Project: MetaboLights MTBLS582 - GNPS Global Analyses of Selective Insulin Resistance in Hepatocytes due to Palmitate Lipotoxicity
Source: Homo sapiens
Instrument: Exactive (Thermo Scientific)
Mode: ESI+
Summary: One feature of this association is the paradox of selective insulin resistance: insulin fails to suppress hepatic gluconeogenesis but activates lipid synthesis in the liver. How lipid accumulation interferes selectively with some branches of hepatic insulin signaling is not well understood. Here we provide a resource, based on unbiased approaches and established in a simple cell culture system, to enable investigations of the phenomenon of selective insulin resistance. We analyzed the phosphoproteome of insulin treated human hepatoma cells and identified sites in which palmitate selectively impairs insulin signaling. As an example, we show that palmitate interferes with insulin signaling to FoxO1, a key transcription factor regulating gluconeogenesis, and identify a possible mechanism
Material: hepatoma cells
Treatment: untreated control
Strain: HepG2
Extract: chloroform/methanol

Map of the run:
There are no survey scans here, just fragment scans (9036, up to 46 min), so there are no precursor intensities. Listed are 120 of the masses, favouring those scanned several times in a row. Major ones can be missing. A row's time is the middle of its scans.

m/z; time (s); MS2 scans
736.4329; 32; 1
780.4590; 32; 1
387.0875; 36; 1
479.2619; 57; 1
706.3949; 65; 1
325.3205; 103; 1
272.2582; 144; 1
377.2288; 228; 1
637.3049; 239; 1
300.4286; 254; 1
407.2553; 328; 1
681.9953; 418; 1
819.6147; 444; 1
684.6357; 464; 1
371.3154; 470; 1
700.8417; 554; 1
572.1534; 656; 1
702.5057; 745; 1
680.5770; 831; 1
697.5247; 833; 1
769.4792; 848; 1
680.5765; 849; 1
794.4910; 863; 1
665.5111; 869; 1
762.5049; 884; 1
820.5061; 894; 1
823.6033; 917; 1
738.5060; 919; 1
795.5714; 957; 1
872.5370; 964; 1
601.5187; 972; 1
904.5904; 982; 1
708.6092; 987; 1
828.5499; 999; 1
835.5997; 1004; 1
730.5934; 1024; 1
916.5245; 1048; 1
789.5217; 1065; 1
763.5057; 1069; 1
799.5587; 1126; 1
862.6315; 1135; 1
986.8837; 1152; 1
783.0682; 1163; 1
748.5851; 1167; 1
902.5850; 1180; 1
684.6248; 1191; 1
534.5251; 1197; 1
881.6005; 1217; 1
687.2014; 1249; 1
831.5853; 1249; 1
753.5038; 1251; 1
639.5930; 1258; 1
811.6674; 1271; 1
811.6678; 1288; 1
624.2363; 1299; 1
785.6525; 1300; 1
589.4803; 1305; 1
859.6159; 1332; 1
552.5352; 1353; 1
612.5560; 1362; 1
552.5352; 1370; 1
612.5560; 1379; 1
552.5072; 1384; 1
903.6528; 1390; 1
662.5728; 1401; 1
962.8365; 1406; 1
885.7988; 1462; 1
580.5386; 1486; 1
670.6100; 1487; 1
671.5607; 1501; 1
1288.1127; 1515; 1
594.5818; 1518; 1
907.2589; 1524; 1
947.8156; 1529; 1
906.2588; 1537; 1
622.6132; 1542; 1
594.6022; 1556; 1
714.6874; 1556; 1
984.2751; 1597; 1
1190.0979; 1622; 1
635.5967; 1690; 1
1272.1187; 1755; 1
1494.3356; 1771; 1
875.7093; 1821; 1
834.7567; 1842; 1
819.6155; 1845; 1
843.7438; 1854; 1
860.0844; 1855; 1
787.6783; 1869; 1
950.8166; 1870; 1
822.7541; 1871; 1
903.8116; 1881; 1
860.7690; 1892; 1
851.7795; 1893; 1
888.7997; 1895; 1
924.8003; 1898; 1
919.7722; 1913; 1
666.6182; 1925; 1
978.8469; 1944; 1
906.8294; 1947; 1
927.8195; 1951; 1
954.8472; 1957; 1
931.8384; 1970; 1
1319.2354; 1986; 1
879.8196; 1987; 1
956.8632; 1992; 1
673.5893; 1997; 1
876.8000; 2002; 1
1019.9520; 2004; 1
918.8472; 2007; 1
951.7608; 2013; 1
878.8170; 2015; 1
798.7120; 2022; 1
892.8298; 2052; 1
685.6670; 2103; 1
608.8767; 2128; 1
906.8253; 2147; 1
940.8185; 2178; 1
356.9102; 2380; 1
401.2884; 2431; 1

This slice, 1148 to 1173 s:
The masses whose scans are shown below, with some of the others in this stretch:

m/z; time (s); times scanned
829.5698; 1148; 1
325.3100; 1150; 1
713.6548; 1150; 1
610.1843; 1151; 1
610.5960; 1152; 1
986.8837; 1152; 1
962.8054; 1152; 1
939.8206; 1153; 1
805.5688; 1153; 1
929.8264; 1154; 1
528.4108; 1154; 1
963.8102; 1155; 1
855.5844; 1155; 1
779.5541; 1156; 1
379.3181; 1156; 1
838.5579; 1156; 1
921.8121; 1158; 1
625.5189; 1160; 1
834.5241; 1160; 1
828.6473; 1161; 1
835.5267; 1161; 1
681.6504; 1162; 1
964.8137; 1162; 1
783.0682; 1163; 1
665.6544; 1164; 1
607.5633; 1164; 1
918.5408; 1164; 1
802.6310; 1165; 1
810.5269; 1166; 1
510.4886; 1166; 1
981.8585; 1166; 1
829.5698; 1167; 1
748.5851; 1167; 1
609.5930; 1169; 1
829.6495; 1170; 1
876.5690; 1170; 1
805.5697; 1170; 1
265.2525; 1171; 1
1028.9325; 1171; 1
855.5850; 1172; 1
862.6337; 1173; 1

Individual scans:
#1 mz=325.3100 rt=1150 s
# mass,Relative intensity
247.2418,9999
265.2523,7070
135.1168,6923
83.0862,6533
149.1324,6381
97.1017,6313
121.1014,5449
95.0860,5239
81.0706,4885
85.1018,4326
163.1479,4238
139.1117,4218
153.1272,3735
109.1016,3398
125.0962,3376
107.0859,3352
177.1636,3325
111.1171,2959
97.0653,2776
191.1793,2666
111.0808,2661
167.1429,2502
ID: The ion is C21H41O2+. Class: Fatty Acyls.
Annotated peaks: 81.0706 C6H9+; 83.0862 C6H11+; 85.1018 C6H13+; 95.0860 C7H11+; 97.0653 C6H9O+; 97.1017 C7H13+; 107.0859 C8H11+; 109.1016 C8H13+; 111.0808 C7H11O+; 111.1171 C8H15+; 121.1014 C9H13+; 125.0962 C8H13O+; 135.1168 C10H15+; 139.1117 C9H15O+; 149.1324 C11H17+; 153.1272 C10H17O+; 163.1479 C12H19+; 167.1429 C11H19O+; 177.1636 C13H21+

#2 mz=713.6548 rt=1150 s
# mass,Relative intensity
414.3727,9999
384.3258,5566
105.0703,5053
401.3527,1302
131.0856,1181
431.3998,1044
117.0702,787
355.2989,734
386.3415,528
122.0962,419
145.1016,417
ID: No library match. No formula scored well. Low-mass fragments fit 131.0856 C10H11+, 117.0702 C9H9+, 105.0703 C8H9+.

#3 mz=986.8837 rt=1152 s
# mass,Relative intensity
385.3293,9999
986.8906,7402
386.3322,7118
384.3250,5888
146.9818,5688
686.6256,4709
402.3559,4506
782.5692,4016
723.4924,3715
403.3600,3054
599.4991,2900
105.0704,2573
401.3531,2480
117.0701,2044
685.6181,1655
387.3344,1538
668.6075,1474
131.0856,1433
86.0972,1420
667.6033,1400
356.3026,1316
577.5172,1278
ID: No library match. No formula scored well. Low-mass fragments fit 131.0856 C10H11+, 117.0701 C9H9+, 105.0704 C8H9+, 86.0972 C5H12N+.

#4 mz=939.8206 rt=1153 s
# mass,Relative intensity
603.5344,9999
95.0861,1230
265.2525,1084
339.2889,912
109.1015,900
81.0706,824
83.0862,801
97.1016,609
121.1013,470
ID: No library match. No formula scored well. Low-mass fragments fit 109.1015 C8H13+, 97.1016 C7H13+, 95.0861 C7H11+, 83.0862 C6H11+, 81.0706 C6H9+.

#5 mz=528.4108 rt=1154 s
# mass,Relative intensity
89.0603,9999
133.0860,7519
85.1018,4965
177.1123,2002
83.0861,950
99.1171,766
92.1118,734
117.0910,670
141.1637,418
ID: Tentatively CCCCCCCCCCOCCOCCOCCOCCOCCOCCOCCOCCO or a related isomer (C26H54O9, [M+NH4]+). Class: Organooxygen compounds.
Possible structures for C26H54O9 [M+NH4]+ (probability): CCCCCCCCCCOCCOCCOCCOCCOCCOCCOCCOCCO 47%; CC(C)CCCCCCCOCCOCCOCCOCCOCCOCCOCCOCCO 8%; CCCCCC(CCC)COCCOCCOCCOCCOCCOCCOCCOCCO 4%; not listed 41%
Annotated peaks: 83.0861 C6H11+; 85.1018 C6H13+; 89.0603 C4H9O2+; 99.1171 C7H15+; 117.0910 C6H13O2+; 133.0860 C6H13O3+; 141.1637 C10H21+; 177.1123 C8H17O4+

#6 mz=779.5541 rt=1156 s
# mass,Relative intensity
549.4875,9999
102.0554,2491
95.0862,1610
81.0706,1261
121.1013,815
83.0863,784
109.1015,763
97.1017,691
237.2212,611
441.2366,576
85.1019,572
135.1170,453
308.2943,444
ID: Likely the lipid PS 34:1 (C40H76NO10P, [M+NH4]+).
Annotated peaks: 81.0706 C6H9+; 83.0863 C6H11+; 85.1019 C6H13+; 95.0862 C7H11+; 97.1017 C7H13+; 102.0554 C4H8NO2+; 109.1015 C8H13+; 121.1013 C9H13+; 135.1170 C10H15+; 237.2212 C16H29O+; 441.2366 C18H38N2O8P+; 549.4875 C30H65N2O6+

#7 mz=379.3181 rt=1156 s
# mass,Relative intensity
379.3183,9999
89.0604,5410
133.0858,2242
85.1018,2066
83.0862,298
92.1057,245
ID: Best ion formula, uncertain: C22H44NaO3+.
Annotated peaks: 83.0862 C6H11+; 85.1018 C6H13+; 379.3183 C22H44NaO3+ precursor

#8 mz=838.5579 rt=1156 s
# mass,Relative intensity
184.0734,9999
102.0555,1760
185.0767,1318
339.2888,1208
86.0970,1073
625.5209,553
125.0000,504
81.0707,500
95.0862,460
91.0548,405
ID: Best ion formula, uncertain: C46H81NO10P+. Another ion of the same compound would help confirm this.
Annotated peaks: 81.0707 C6H9+; 86.0970 C5H12N+; 91.0548 C7H7+; 95.0862 C7H11+; 102.0555 C4H8NO2+; 125.0000 C2H6O4P+; 184.0734 C5H15NO4P+

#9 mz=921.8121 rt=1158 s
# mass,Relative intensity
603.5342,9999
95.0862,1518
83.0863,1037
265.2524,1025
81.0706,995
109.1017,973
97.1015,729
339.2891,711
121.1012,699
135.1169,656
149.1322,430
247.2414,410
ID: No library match. No formula scored well. Low-mass fragments fit 135.1169 C10H15+, 121.1012 C9H13+, 109.1017 C8H13+, 97.1015 C7H13+, 95.0862 C7H11+, 83.0863 C6H11+, 81.0706 C6H9+.

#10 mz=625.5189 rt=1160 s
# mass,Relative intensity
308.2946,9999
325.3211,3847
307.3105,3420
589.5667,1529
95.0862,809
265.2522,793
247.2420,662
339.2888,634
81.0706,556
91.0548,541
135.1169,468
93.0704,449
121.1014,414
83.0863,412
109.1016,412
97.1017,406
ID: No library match. No formula scored well. Low-mass fragments fit 95.0862 C7H11+, 91.0548 C7H7+, 81.0706 C6H9+.

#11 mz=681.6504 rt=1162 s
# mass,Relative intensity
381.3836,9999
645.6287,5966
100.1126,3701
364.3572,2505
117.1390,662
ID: The ion is C42H85N2O4+.

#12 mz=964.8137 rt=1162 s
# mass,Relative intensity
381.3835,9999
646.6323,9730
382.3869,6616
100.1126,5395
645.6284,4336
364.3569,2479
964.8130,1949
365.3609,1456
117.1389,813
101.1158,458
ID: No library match. No formula scored well. Low-mass fragments fit 117.1389 C6H17N2+, 100.1126 C6H14N+.

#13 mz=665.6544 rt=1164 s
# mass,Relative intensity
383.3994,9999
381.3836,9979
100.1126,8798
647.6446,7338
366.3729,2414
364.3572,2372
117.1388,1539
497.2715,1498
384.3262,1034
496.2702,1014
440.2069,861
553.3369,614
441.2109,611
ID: Ion C42H85N2O3+, likely [M+H]+ of C42H84N2O3; structure open.

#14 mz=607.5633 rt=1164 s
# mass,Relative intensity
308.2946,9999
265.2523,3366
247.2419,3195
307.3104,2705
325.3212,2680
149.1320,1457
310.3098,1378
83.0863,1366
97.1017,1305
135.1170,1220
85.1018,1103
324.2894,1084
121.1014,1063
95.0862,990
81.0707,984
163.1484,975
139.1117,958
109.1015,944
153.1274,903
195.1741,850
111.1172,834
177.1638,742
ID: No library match. No formula scored well. Low-mass fragments fit 163.1484 C12H19+, 153.1274 C10H17O+, 135.1170 C10H15+, 121.1014 C9H13+, 111.1172 C8H15+, 109.1015 C8H13+, 97.1017 C7H13+, 95.0862 C7H11+, 85.1018 C6H13+, 83.0863 C6H11+, 81.0707 C6H9+.

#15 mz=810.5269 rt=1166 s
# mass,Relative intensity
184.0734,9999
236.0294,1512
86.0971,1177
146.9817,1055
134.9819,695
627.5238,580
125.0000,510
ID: Ion C44H77NO10P+, likely [M+H]+ of C44H76NO10P; structure open. Class: Glycerophospholipids.
Possible structures (probability): CCCCCCCCCCCCCCCC(=O)OCC(COP(=O)([O-])OCC[N+](C)(C)C)OC(=O)CCCC=CCC1C=CC(=O)C1=CC1OC1CCCCC as [M+H]+ 4%; CCCCCC=CC=CC(=O)CCCCCCCC(=O)OC(COC(=O)CCCCCCCCc1oc(CCC)c(C)c1C)COP(=O)(O)OCC[N+](C)(C)C as [M+H]+ 3%; CCC=CCC(O)C=CC=CCCCCCCCC(=O)OC(COC(=O)CCCCCCCCc1oc(CCC)c(C)c1C)COP(=O)(O)OCC[N+](C)(C)C as [M+H]+ 3%; CCC=CCC(O)C=CC=CCCCCCCCC(=O)OCC(COP(=O)(O)OCC[N+](C)(C)C)OC(=O)CCCCCCCCc1oc(CCC)c(C)c1C as [M+H]+ 3%; not listed 87%
Annotated peaks: 86.0971 C5H12N+; 125.0000 C2H6O4P+; 184.0734 C5H15NO4P+

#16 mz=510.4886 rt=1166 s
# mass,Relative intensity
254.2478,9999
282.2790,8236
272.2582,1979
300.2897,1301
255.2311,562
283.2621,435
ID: The ion is C32H64NO3+.

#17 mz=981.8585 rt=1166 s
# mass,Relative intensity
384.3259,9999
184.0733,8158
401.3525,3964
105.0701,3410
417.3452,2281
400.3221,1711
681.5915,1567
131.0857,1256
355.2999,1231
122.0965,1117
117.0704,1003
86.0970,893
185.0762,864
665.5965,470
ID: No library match. No formula scored well. Low-mass fragments fit 131.0857 C10H11+, 122.0965 C8H12N+, 117.0704 C9H9+, 105.0701 C8H9+, 86.0970 C5H12N+.

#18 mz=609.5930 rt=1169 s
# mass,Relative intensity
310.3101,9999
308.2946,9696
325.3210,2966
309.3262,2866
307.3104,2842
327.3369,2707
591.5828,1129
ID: The ion is C38H77N2O3+.

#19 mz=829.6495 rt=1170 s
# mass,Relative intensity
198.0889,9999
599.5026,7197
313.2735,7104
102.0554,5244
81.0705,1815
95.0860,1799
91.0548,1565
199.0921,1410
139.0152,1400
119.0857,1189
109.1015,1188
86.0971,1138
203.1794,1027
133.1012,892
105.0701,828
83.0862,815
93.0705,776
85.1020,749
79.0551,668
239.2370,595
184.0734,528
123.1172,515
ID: Best ion formula, uncertain: C47H91NO8P+.

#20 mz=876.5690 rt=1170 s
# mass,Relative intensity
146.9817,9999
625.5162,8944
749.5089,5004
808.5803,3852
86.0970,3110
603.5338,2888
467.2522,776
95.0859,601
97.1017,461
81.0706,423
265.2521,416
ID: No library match. No formula scored well. Low-mass fragments fit 95.0859 C7H11+, 86.0970 C5H12N+.

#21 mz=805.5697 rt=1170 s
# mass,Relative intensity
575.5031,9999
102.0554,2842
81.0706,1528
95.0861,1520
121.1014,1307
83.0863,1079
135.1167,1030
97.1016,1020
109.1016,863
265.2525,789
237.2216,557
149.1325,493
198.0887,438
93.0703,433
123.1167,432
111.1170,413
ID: Best ion formula, uncertain: C45H83NaO8P+. Another ion of the same compound would help confirm this.
Annotated peaks: 81.0706 C6H9+; 83.0863 C6H11+; 93.0703 C7H9+; 95.0861 C7H11+; 97.1016 C7H13+; 109.1016 C8H13+; 111.1170 C8H15+; 121.1014 C9H13+; 123.1167 C9H15+; 135.1167 C10H15+; 149.1325 C11H17+; 237.2216 C16H29O+; 575.5031 C35H68NaO4+

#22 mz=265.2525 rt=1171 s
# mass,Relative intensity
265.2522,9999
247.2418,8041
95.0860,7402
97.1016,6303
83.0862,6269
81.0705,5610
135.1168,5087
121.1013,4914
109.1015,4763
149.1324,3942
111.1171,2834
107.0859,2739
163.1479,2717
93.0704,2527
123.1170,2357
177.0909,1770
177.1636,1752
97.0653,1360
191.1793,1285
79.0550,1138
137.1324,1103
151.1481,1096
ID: The ion is C18H33O+. Class: Fatty Acyls.
Annotated peaks: 79.0550 C6H7+; 81.0705 C6H9+; 83.0862 C6H11+; 93.0704 C7H9+; 95.0860 C7H11+; 97.0653 C6H9O+; 97.1016 C7H13+; 107.0859 C8H11+; 109.1015 C8H13+; 111.1171 C8H15+; 121.1013 C9H13+; 123.1170 C9H15+; 135.1168 C10H15+; 137.1324 C10H17+; 149.1324 C11H17+; 151.1481 C11H19+; 163.1479 C12H19+; 177.1636 C13H21+ loss of C5H12O; 191.1793 C14H23+ loss of C4H10O; 265.2522 C18H33O+ precursor

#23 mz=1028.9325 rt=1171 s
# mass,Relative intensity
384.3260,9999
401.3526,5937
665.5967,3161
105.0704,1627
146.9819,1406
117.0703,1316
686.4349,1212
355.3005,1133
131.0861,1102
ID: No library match. No formula scored well. Low-mass fragments fit 131.0861 C10H11+, 117.0703 C9H9+, 105.0704 C8H9+.

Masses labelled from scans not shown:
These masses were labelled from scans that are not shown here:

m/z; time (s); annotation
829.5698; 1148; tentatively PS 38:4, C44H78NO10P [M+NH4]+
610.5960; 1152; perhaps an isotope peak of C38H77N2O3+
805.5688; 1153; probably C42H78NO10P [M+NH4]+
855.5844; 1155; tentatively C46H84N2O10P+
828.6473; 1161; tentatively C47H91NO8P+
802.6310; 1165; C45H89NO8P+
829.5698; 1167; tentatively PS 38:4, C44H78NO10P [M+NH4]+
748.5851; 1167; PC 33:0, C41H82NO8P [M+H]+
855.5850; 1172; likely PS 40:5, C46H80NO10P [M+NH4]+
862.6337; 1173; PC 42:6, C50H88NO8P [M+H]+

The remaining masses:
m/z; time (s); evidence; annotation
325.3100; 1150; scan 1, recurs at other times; C21H41O2+ (perhaps background, or a peak's tail)
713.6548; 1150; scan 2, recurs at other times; unlabelled (perhaps background, or a peak's tail)
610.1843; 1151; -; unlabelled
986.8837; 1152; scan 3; unlabelled
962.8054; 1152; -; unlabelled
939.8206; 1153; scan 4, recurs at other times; unlabelled (perhaps background, or a peak's tail)
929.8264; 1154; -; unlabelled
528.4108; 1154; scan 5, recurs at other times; tentatively CCCCCCCCCCOCCOCCOCCOCCOCCOCCOCCOCCO or an isomer, C26H54O9 [M+NH4]+, usually a lab contaminant (perhaps background, or a peak's tail)
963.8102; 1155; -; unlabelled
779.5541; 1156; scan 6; likely PS 34:1, C40H76NO10P [M+NH4]+
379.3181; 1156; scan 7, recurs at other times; tentatively C22H44NaO3+ (perhaps background, or a peak's tail)
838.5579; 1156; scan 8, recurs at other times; tentatively C46H81NO10P+ (perhaps background, or a peak's tail)
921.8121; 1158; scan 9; unlabelled
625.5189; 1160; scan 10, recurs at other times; unlabelled (perhaps background, or a peak's tail)
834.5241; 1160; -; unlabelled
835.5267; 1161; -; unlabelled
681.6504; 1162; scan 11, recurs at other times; probably C42H85N2O4+ (perhaps background, or a peak's tail)
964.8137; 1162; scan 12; unlabelled
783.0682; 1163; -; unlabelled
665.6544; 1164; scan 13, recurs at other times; probably C42H84N2O3 [M+H]+ (perhaps background, or a peak's tail)
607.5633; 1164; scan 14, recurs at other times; unlabelled (perhaps background, or a peak's tail)
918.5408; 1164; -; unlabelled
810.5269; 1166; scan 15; probably C44H76NO10P [M+H]+
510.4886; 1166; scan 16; probably C32H64NO3+
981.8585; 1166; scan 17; unlabelled
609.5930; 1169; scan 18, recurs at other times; probably C38H77N2O3+ (perhaps background, or a peak's tail)
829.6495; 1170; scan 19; perhaps an isotope peak of C47H91NO8P+
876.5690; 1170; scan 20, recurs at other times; unlabelled (perhaps background, or a peak's tail)
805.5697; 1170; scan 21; tentatively C45H83NaO8P+
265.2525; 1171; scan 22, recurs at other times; C18H33O+ (perhaps background, or a peak's tail)
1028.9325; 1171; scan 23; unlabelled